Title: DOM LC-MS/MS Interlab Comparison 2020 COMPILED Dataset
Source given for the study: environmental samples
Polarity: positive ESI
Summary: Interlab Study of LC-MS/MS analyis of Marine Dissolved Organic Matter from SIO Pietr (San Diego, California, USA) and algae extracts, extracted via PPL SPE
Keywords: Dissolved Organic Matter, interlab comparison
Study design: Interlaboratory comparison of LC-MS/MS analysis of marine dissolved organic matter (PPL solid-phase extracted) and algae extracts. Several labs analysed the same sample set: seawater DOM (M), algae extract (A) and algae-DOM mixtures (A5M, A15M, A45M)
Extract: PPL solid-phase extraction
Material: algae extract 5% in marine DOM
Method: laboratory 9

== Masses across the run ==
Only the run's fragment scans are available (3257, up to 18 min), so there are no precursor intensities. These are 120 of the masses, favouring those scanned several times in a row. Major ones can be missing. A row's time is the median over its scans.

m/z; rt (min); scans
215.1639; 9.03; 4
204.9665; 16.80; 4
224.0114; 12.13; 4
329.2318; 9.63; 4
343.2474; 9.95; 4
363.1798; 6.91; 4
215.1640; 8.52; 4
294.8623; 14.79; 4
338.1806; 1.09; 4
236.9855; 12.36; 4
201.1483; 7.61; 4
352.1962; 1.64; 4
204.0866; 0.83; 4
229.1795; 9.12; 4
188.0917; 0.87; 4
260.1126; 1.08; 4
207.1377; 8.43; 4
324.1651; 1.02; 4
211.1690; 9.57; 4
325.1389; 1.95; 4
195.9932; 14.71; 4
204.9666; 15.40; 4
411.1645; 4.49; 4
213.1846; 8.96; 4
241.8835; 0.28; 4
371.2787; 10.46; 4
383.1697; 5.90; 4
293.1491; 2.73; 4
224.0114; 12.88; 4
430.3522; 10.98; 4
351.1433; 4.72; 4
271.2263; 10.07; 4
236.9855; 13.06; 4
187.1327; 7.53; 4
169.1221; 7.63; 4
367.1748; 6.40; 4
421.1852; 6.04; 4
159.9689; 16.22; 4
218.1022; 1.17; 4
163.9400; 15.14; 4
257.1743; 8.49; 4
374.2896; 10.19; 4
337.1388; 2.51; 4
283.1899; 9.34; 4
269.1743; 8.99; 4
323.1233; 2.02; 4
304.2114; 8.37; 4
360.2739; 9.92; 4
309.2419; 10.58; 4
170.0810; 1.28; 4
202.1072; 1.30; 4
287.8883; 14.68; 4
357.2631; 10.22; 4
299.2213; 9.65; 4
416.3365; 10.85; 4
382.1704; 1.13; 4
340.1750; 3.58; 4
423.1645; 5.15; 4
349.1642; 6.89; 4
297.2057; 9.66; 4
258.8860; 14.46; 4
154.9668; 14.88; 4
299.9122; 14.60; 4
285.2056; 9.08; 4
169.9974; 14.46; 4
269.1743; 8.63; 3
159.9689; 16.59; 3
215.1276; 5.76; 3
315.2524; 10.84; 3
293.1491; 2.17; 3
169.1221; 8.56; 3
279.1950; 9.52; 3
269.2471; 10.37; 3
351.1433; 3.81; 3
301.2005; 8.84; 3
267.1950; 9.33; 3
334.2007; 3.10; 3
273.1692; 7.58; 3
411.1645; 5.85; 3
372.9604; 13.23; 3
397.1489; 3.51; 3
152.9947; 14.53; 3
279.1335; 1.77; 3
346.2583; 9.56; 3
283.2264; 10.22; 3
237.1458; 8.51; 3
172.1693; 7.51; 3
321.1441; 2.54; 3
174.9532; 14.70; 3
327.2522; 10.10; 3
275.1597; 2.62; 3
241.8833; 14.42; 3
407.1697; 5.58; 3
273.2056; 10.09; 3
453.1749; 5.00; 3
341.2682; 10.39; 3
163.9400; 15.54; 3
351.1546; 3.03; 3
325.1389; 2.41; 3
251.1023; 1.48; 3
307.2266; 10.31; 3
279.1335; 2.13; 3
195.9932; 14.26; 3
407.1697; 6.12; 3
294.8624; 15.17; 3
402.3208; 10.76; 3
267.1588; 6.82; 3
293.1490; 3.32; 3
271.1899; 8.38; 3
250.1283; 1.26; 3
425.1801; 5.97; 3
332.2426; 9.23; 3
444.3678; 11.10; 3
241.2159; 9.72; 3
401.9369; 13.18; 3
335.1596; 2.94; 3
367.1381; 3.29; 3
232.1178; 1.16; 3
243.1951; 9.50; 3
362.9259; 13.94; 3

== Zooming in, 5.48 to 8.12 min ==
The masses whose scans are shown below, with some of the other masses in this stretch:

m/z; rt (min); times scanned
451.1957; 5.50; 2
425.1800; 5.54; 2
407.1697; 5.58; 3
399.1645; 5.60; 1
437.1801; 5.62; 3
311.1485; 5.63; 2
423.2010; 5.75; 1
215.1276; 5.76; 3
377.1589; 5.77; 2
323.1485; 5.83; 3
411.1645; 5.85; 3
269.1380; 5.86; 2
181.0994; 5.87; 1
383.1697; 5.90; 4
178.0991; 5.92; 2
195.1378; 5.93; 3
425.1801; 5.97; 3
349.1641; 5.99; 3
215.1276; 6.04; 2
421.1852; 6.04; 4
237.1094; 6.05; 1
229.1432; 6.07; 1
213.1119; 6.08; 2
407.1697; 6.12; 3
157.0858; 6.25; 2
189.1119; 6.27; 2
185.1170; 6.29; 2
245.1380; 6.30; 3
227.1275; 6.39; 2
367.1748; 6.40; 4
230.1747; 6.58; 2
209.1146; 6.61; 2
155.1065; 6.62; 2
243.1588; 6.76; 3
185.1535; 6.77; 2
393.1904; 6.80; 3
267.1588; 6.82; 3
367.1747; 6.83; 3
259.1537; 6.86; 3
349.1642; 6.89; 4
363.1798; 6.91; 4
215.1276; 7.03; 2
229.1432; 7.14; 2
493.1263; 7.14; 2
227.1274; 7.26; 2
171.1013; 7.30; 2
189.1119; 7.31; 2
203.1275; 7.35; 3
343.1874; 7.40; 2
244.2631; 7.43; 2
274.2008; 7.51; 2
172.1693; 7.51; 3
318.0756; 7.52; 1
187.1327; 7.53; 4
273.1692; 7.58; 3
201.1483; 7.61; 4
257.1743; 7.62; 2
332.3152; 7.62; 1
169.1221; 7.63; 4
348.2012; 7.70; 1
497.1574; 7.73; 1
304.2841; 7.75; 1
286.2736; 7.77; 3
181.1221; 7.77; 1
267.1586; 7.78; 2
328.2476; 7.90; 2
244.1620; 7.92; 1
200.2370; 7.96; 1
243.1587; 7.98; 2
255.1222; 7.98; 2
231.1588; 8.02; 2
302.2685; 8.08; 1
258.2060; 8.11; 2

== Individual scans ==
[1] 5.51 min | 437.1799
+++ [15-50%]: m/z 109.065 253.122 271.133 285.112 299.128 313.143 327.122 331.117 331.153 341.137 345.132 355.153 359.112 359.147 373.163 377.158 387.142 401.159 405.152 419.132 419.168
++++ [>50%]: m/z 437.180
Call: Ion formula C22H29O9+; adduct and structure open. This scan alone may not settle the call.

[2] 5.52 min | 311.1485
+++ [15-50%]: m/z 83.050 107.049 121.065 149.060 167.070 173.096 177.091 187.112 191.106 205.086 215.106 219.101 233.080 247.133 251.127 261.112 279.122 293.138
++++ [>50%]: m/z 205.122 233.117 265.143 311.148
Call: Losses from the precursor: CH4O to 279.122, CH2O2 to 265.143, C2H4O2 to 251.127, CH2O2 + H2O to 247.133. Small ions: 121.065 C8H9O+, 107.049 C7H7O+, 83.050 C5H7O+. Formula: undetermined. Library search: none.

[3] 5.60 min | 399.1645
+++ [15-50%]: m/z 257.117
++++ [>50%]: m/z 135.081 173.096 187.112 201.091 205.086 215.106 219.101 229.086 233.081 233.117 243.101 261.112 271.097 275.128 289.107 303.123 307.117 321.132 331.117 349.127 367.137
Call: Ion formula probably C19H27O9+.
Peak assignments: m/z 303.123 C17H19O5+; m/z 289.107 C16H17O5+; m/z 275.128 C16H19O4+ (loss of C3H8O5); m/z 271.097 C16H15O4+; m/z 261.112 C15H17O4+ (loss of C4H10O5); m/z 233.117 C14H17O3+ (loss of C5H10O6); m/z 233.081 C13H13O4+ (loss of C6H14O5); m/z 219.101 C13H15O3+ (loss of C6H12O6); m/z 215.106 C14H15O2+ (loss of C5H12O7); m/z 205.086 C12H13O3+ (loss of C7H14O6); m/z 201.091 C13H13O2+ (loss of C6H14O7); m/z 187.112 C13H15O+; m/z 173.096 C12H13O+; m/z 135.081 C9H11O+

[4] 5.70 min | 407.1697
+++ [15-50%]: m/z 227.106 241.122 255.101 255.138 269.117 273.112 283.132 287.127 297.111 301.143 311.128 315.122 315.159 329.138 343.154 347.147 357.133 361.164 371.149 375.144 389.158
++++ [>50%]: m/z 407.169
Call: C21H27O8+; most likely C21H26O8 as [M+H]+. No structure assigned.

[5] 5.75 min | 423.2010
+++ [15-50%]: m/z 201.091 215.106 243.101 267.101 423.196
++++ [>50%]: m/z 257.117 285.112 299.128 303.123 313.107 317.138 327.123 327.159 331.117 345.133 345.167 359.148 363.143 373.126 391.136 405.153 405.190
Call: C22H31O8+; most likely C22H30O8 as [M+H]+. No structure assigned.

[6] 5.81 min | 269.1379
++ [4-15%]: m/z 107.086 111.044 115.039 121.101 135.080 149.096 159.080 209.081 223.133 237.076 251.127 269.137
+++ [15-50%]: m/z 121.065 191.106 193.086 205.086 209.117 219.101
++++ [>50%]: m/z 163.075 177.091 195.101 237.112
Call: C14H21O5+; most likely C14H20O5 as [M+H]+. No structure assigned.
Peak assignments: m/z 269.137 precursor; m/z 251.127 C14H19O4+ (loss of H2O); m/z 237.112 C13H17O4+ (loss of CH4O); m/z 223.133 C13H19O3+ (loss of CH2O2); m/z 219.101 C13H15O3+; m/z 209.117 C12H17O3+ (loss of C2H4O2); m/z 209.081 C11H13O4+ (loss of C3H8O); m/z 205.086 C12H13O3+; m/z 195.101 C11H15O3+ (loss of C3H6O2); m/z 193.086 C11H13O3+ (loss of C3H8O2); m/z 191.106 C12H15O2+ (loss of C2H6O3); m/z 177.091 C11H13O2+ (loss of C3H8O3); m/z 163.075 C10H11O2+ (loss of C4H10O3); m/z 159.080 C11H11O+; m/z 149.096 C10H13O+ (loss of C4H8O4); m/z 135.080 C9H11O+ (loss of C5H10O4); m/z 121.101 C9H13+ (loss of C5H8O5); m/z 121.065 C8H9O+ (loss of C6H12O4); m/z 115.039 C5H7O3+ (loss of C9H14O2); m/z 111.044 C6H7O2+ (loss of C8H14O3); m/z 107.086 C8H11+ (loss of C6H10O5)

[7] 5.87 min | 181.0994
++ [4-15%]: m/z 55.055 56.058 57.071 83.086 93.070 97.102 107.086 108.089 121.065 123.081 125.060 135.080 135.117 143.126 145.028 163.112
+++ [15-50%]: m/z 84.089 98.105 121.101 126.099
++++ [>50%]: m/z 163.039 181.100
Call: Small ions: 107.086 C8H11+, 97.102 C7H13+, 93.070 C7H9+, 83.086 C6H11+, 55.055 C4H7+. Formula: undetermined. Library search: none.

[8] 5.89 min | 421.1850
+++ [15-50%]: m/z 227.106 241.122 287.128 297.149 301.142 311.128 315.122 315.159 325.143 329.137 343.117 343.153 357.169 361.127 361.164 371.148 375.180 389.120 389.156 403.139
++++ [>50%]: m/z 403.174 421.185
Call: C22H29O8+; most likely C22H28O8 as [M+H]+. No structure assigned.

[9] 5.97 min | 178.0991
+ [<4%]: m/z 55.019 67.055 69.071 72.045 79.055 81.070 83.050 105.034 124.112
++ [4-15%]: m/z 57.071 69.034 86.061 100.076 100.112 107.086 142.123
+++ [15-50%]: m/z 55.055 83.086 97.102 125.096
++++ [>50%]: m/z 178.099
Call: C8H17ClNO+; most likely C8H16ClNO as [M+H]+. No structure assigned.
Structure candidates for C8H16ClNO [M+H]+, most likely first: 8-chlorooctanamide, NC(=O)CCCCCCCCl, p=34%; 3-chlorooctanamide, CCCCCC(Cl)CC(N)=O, p=6%; not listed, p=60%
Peak assignments: m/z 178.099 precursor; m/z 142.123 C8H16NO+ (loss of HCl); m/z 100.112 C6H14N+ (loss of C2H3ClO); m/z 100.076 C5H10NO+ (loss of C3H7Cl); m/z 97.102 C7H13+ (loss of CH4ClNO); m/z 86.061 C4H8NO+ (loss of C4H9Cl); m/z 83.086 C6H11+ (loss of C2H6ClNO); m/z 81.070 C6H9+; m/z 79.055 C6H7+; m/z 72.045 C3H6NO+ (loss of C5H11Cl); m/z 69.071 C5H9+ (loss of C3H8ClNO); m/z 69.034 C4H5O+; m/z 67.055 C5H7+; m/z 57.071 C4H9+ (loss of C4H8ClNO); m/z 55.055 C4H7+ (loss of C4H10ClNO); m/z 55.019 C3H3O+

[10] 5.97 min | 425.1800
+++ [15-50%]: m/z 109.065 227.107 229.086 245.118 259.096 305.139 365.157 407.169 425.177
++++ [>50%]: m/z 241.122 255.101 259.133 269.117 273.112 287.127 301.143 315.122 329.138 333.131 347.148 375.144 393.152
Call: C21H29O9+; most likely C21H28O9 as [M+H]+. No structure assigned.
Peak assignments: m/z 425.177 precursor; m/z 375.144 C20H23O7+; m/z 315.122 C18H19O5+; m/z 305.139 C17H21O5+ (loss of C4H8O4); m/z 301.143 C18H21O4+ (loss of C3H8O5); m/z 273.112 C16H17O4+ (loss of C5H12O5); m/z 259.133 C16H19O3+ (loss of C5H10O6); m/z 245.118 C15H17O3+ (loss of C6H12O6); m/z 241.122 C16H17O2+ (loss of C5H12O7); m/z 229.086 C14H13O3+ (loss of C7H16O6); m/z 227.107 C15H15O2+ (loss of C6H14O7); m/z 109.065 C7H9O+

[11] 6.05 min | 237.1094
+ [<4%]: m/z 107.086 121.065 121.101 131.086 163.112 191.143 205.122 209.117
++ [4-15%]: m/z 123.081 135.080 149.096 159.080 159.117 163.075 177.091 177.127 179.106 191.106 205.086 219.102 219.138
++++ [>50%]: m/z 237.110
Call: Ion formula probably C11H18NaO4+.
Peak assignments: m/z 237.110 precursor; m/z 179.106 C11H15O2+; m/z 177.091 C11H13O2+; m/z 163.112 C11H15O+; m/z 163.075 C10H11O2+; m/z 159.080 C11H11O+; m/z 149.096 C10H13O+; m/z 135.080 C9H11O+; m/z 131.086 C10H11+; m/z 123.081 C8H11O+ (loss of C3H7NaO3); m/z 121.101 C9H13+ (loss of C2H5NaO4); m/z 121.065 C8H9O+; m/z 107.086 C8H11+ (loss of C3H7NaO4)

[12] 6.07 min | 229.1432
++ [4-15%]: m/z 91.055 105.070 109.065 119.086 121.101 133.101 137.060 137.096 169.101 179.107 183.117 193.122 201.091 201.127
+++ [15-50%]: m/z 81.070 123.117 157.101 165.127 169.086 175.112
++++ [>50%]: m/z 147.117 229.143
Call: Probably FA 12:2;O2, C12H20O4, as [M+H]+.
Peak assignments: m/z 229.143 precursor; m/z 193.122 C12H17O2+ (loss of 2 H2O); m/z 179.107 C11H15O2+; m/z 175.112 C12H15O+ (loss of 3 H2O); m/z 169.086 C9H13O3+ (loss of C3H8O); m/z 165.127 C11H17O+ (loss of CH2O2 + H2O); m/z 157.101 C12H13+; m/z 147.117 C11H15+; m/z 137.096 C9H13O+ (loss of C3H8O3); m/z 133.101 C10H13+; m/z 123.117 C9H15+ (loss of C3H6O4); m/z 121.101 C9H13+ (loss of C3H8O4); m/z 119.086 C9H11+; m/z 109.065 C7H9O+ (loss of C5H12O3); m/z 105.070 C8H9+; m/z 91.055 C7H7+; m/z 81.070 C6H9+ (loss of C6H12O4)

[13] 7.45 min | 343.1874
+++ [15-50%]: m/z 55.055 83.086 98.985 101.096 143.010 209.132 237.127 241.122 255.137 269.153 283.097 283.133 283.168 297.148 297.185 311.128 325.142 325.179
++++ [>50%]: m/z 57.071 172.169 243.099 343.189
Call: Ion formula probably C14H32O7P+.

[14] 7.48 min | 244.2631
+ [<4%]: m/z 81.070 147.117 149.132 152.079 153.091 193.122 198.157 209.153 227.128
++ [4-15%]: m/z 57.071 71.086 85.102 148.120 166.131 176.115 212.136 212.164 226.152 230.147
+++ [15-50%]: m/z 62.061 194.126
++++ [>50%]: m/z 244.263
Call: Ion formula C15H34NO+; adduct and structure open.

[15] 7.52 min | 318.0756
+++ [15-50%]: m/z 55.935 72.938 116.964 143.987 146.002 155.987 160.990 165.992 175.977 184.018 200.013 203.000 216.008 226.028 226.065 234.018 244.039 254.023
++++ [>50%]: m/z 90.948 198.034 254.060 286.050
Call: Reads as iron adduct ion (FeC12H22O6+).

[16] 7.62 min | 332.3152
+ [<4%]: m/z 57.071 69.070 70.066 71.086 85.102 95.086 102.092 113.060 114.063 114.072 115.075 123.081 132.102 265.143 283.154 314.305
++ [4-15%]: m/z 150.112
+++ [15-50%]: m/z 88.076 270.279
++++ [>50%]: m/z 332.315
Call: C19H42NO3+; most likely C19H41NO3 as [M+H]+. No structure assigned.
Structure candidates for C19H41NO3 [M+H]+, most likely first: CCCCCCCCCCCCCN(CCO)CCOCCO (in silico), p=18%; not listed, p=82%
Peak assignments: m/z 332.315 precursor; m/z 270.279 C17H36NO+ (loss of C2H6O2); m/z 150.112 C6H16NO3+ (loss of C13H26); m/z 132.102 C6H14NO2+; m/z 113.060 C6H9O2+; m/z 102.092 C5H12NO+; m/z 88.076 C4H10NO+; m/z 85.102 C6H13+; m/z 71.086 C5H11+; m/z 70.066 C4H8N+; m/z 57.071 C4H9+

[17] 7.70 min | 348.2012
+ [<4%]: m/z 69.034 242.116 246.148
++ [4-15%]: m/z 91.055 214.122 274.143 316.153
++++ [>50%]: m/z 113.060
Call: Tentatively Tetraethylene glycol dimethacrylate, C=C(C)C(=O)OCCOCCOCCOCCOC(=O)C(=C)C (C16H26O7, [M+NH4]+).
Structure candidates for C16H26O7 [M+NH4]+, most likely first: Tetraethylene glycol dimethacrylate, C=C(C)C(=O)OCCOCCOCCOCCOC(=O)C(=C)C, p=62%; not listed, p=38%
Peak assignments: m/z 316.153 C15H24O7+•; m/z 214.122 C14H16NO+; m/z 113.060 C6H9O2+; m/z 91.055 C7H7+

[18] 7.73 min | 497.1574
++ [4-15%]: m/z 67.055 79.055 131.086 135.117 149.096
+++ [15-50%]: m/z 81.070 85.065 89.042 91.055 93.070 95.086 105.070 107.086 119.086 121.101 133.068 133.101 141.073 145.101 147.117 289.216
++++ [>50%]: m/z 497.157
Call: Small ions: 149.096 C10H13O+, 147.117 C11H15+, 145.101 C11H13+, 135.117 C10H15+, 133.101 C10H13+, 131.086 C10H11+, 121.101 C9H13+, 119.086 C9H11+, 107.086 C8H11+, 105.070 C8H9+, 95.086 C7H11+, 93.070 C7H9+, 91.055 C7H7+, 85.065 C5H9O+, 81.070 C6H9+, 79.055 C6H7+. Possible markers: 91.055 (benzyl or tropylium). Formula: undetermined. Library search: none.

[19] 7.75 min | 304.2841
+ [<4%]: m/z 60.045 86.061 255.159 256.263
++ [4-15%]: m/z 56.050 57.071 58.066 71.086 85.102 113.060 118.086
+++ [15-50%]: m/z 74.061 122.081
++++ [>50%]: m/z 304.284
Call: C17H38NO3+; most likely C17H37NO3 as [M+H]+. No structure assigned. Class: Organonitrogen compounds.
Structure candidates for C17H37NO3 [M+H]+, most likely first: N,N-bis(2-hydroxyethyl)tridecan-1-amine oxide, CCCCCCCCCCCCC[N+]([O-])(CCO)CCO, p=49%; not listed, p=51%
Peak assignments: m/z 304.284 precursor; m/z 256.263 C16H34NO+ (loss of CH4O2); m/z 122.081 C4H12NO3+ (loss of C13H26); m/z 118.086 C5H12NO2+ (loss of C12H26O); m/z 113.060 C6H9O2+; m/z 86.061 C4H8NO+; m/z 85.102 C6H13+; m/z 74.061 C3H8NO+; m/z 71.086 C5H11+; m/z 58.066 C3H8N+; m/z 57.071 C4H9+; m/z 56.050 C3H6N+

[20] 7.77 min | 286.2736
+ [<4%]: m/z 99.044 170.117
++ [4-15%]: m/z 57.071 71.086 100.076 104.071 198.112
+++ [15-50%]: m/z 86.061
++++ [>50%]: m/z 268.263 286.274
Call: C17H36NO2+; most likely C17H35NO2 as [M+H]+. No structure assigned.
Peak assignments: m/z 286.274 precursor; m/z 268.263 C17H34NO+ (loss of H2O); m/z 104.071 C4H10NO2+ (loss of C13H26); m/z 100.076 C5H10NO+ (loss of C12H26O); m/z 86.061 C4H8NO+; m/z 71.086 C5H11+; m/z 57.071 C4H9+

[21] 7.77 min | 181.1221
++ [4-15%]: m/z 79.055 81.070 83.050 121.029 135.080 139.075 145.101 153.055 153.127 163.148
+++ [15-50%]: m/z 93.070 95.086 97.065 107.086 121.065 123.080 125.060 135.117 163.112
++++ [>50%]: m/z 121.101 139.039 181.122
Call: C11H17O2+; most likely C11H16O2 as [M+H]+. No structure assigned.
Peak assignments: m/z 181.122 precursor; m/z 163.112 C11H15O+ (loss of H2O); m/z 153.127 C10H17O+ (loss of CO); m/z 145.101 C11H13+ (loss of 2 H2O); m/z 139.075 C8H11O2+ (loss of C3H6); m/z 135.117 C10H15+ (loss of CH2O2); m/z 135.080 C9H11O+ (loss of C2H6O); m/z 125.060 C7H9O2+ (loss of C4H8); m/z 123.080 C8H11O+ (loss of C3H6O); m/z 121.101 C9H13+ (loss of C2H4O2); m/z 121.065 C8H9O+ (loss of C3H8O); m/z 107.086 C8H11+ (loss of C3H6O2); m/z 97.065 C6H9O+ (loss of C5H8O); m/z 95.086 C7H11+ (loss of C4H6O2); m/z 93.070 C7H9+ (loss of C4H8O2); m/z 83.050 C5H7O+ (loss of C6H10O); m/z 81.070 C6H9+ (loss of C5H8O2); m/z 79.055 C6H7+ (loss of C5H10O2)

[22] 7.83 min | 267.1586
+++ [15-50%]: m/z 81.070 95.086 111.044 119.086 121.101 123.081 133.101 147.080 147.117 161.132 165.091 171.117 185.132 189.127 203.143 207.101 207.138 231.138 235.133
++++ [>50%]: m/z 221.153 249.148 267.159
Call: C15H23O4+; most likely C15H22O4 as [M+H]+. No structure assigned.
Structure candidates for C15H22O4 [M+H]+, most likely first: CC1=COC2OC3(C)CCC4C(C)CCC1C24OO3, p=12%; Deoxyartemisinin, CC1CCC2C(C)C(=O)OC3OC4(C)CCC1C32O4, p=4%; not listed, p=84%
Peak assignments: m/z 267.159 precursor; m/z 249.148 C15H21O3+ (loss of H2O); m/z 235.133 C14H19O3+ (loss of CH4O); m/z 231.138 C15H19O2+ (loss of 2 H2O); m/z 221.153 C14H21O2+ (loss of CH2O2); m/z 207.138 C13H19O2+ (loss of C2H4O2); m/z 207.101 C12H15O3+ (loss of C3H8O); m/z 203.143 C14H19O+ (loss of CH2O2 + H2O); m/z 189.127 C13H17O+ (loss of C2H6O3); m/z 185.132 C14H17+; m/z 171.117 C13H15+; m/z 165.091 C10H13O2+ (loss of C5H10O2); m/z 161.132 C12H17+ (loss of C3H6O4); m/z 147.117 C11H15+ (loss of C4H8O4); m/z 147.080 C10H11O+ (loss of C5H12O3); m/z 133.101 C10H13+ (loss of C5H10O4); m/z 123.081 C8H11O+ (loss of C7H12O3); m/z 121.101 C9H13+ (loss of C6H10O4); m/z 119.086 C9H11+ (loss of C6H12O4); m/z 111.044 C6H7O2+ (loss of C9H16O2); m/z 95.086 C7H11+ (loss of C8H12O4); m/z 81.070 C6H9+ (loss of C9H14O4)

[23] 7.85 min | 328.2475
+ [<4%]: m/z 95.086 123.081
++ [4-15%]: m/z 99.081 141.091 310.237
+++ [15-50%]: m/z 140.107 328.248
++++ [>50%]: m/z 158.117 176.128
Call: Likely CC(C)CC1NC(=O)CCCCCCCC(C)OC(=O)CC1O or a close isomer (C18H33NO4, [M+H]+).
Structure candidates for C18H33NO4 [M+H]+, most likely first: CC(C)CC1NC(=O)CCCCCCCC(C)OC(=O)CC1O, p=32%; not listed, p=68%
Peak assignments: m/z 328.248 precursor; m/z 176.128 C8H18NO3+ (loss of C10H16O); m/z 158.117 C8H16NO2+ (loss of C10H18O2); m/z 141.091 C8H13O2+ (loss of C10H21NO2); m/z 140.107 C8H14NO+ (loss of C10H20O3); m/z 99.081 C6H11O+

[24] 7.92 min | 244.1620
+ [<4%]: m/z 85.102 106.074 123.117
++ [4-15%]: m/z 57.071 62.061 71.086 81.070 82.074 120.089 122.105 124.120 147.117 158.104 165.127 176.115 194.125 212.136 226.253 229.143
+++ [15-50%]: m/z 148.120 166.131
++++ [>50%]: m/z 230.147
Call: Small ions: 71.086 C5H11+. Formula: undetermined. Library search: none.

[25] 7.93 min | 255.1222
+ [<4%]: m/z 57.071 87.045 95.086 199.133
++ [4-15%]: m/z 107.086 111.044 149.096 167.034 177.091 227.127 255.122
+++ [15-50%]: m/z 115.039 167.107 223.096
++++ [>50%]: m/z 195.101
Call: C13H19O5+; most likely C13H18O5 as [M+H]+. No structure assigned.
Peak assignments: m/z 255.122 precursor; m/z 227.127 C12H19O4+ (loss of CO); m/z 223.096 C12H15O4+ (loss of CH4O); m/z 195.101 C11H15O3+ (loss of C2H4O2); m/z 177.091 C11H13O2+ (loss of C2H6O3); m/z 167.107 C10H15O2+ (loss of C3H4O3); m/z 167.034 C8H7O4+ (loss of C5H12O); m/z 149.096 C10H13O+ (loss of C3H6O4); m/z 115.039 C5H7O3+ (loss of C8H12O2); m/z 111.044 C6H7O2+ (loss of C7H12O3); m/z 107.086 C8H11+ (loss of C5H8O5)

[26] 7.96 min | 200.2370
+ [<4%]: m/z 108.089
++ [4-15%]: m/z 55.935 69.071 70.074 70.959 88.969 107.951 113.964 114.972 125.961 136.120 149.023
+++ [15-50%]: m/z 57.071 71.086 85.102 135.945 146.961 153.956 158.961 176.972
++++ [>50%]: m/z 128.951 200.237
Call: Ion formula C13H30N+; adduct and structure open. Some main peaks are unassigned, so the spectrum may be mixed.

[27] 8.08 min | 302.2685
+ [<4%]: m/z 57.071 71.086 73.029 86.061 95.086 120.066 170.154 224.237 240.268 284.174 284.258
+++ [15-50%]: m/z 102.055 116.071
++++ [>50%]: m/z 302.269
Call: Likely CCCCCCCCCCCCCNC(C(=O)O)C(C)O or a close isomer (C17H35NO3, [M+H]+).
Structure candidates for C17H35NO3 [M+H]+, most likely first: CCCCCCCCCCCCCNC(C(=O)O)C(C)O, p=19%; not listed, p=81%
Peak assignments: m/z 302.269 precursor; m/z 284.258 C17H34NO2+ (loss of H2O); m/z 240.268 C16H34N+ (loss of CH2O3); m/z 170.154 C10H20NO+ (loss of C7H16O2); m/z 116.071 C5H10NO2+ (loss of C12H26O); m/z 102.055 C4H8NO2+; m/z 71.086 C5H11+; m/z 57.071 C4H9+

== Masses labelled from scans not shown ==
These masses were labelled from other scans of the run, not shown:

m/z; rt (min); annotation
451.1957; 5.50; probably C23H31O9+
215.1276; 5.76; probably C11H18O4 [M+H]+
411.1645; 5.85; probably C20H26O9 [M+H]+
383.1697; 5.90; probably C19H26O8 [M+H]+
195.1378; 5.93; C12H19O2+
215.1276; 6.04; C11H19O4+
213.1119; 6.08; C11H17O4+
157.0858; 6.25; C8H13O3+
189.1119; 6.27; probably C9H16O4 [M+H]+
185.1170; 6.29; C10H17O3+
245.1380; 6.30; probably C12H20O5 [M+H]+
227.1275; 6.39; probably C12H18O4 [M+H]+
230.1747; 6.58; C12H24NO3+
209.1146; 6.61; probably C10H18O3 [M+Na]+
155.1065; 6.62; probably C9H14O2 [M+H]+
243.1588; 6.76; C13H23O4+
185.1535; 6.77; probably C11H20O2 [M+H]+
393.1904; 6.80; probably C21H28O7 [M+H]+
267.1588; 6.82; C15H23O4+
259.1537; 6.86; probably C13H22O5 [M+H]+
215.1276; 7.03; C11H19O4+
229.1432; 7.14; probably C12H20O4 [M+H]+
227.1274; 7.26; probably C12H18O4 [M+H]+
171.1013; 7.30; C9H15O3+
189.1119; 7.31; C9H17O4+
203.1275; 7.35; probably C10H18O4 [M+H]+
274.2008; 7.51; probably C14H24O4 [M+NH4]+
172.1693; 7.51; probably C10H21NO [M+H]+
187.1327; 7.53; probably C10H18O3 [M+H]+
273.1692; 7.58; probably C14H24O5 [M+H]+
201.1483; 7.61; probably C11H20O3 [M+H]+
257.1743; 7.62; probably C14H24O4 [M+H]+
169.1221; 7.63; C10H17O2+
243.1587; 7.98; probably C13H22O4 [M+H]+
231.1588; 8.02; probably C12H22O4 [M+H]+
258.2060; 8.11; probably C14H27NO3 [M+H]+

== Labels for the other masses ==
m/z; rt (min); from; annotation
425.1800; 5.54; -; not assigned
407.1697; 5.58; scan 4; probably C21H26O8 [M+H]+
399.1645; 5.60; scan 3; tentatively C19H27O9+
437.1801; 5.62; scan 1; probably C22H29O9+
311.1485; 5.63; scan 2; not assigned
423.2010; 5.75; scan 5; probably C22H30O8 [M+H]+
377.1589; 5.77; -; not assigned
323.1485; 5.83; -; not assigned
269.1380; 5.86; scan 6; probably C14H20O5 [M+H]+
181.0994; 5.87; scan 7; not assigned
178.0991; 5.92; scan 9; probably C8H16ClNO [M+H]+
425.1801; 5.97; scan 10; probably C21H28O9 [M+H]+
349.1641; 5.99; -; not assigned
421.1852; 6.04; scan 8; probably C22H28O8 [M+H]+
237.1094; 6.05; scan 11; tentatively C11H18NaO4+
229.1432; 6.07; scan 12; likely FA 12:2;O2, C12H20O4 [M+H]+
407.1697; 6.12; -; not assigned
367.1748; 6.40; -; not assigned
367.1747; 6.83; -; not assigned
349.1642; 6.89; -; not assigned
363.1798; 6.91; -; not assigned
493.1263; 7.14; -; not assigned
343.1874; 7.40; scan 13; tentatively C14H32O7P+
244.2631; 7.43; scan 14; probably C15H34NO+
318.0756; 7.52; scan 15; probably an iron adduct ion
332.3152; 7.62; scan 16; probably C19H41NO3 [M+H]+
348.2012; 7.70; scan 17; tentatively Tetraethylene glycol dimethacrylate, C16H26O7 [M+NH4]+, usually a lab contaminant
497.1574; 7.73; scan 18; not assigned
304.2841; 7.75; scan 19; probably C17H37NO3 [M+H]+
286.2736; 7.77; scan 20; probably C17H35NO2 [M+H]+
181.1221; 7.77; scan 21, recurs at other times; probably C11H16O2 [M+H]+ (perhaps background, or a peak's tail)
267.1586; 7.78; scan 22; probably C15H22O4 [M+H]+
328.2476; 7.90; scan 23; likely CC(C)CC1NC(=O)CCCCCCCC(C)OC(=O)CC1O or an isomer, C18H33NO4 [M+H]+
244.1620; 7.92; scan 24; not assigned
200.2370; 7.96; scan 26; probably C13H30N+ (the spectrum may be mixed)
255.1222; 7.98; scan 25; probably C13H18O5 [M+H]+
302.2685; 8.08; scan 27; likely CCCCCCCCCCCCCNC(C(=O)O)C(C)O or an isomer, C17H35NO3 [M+H]+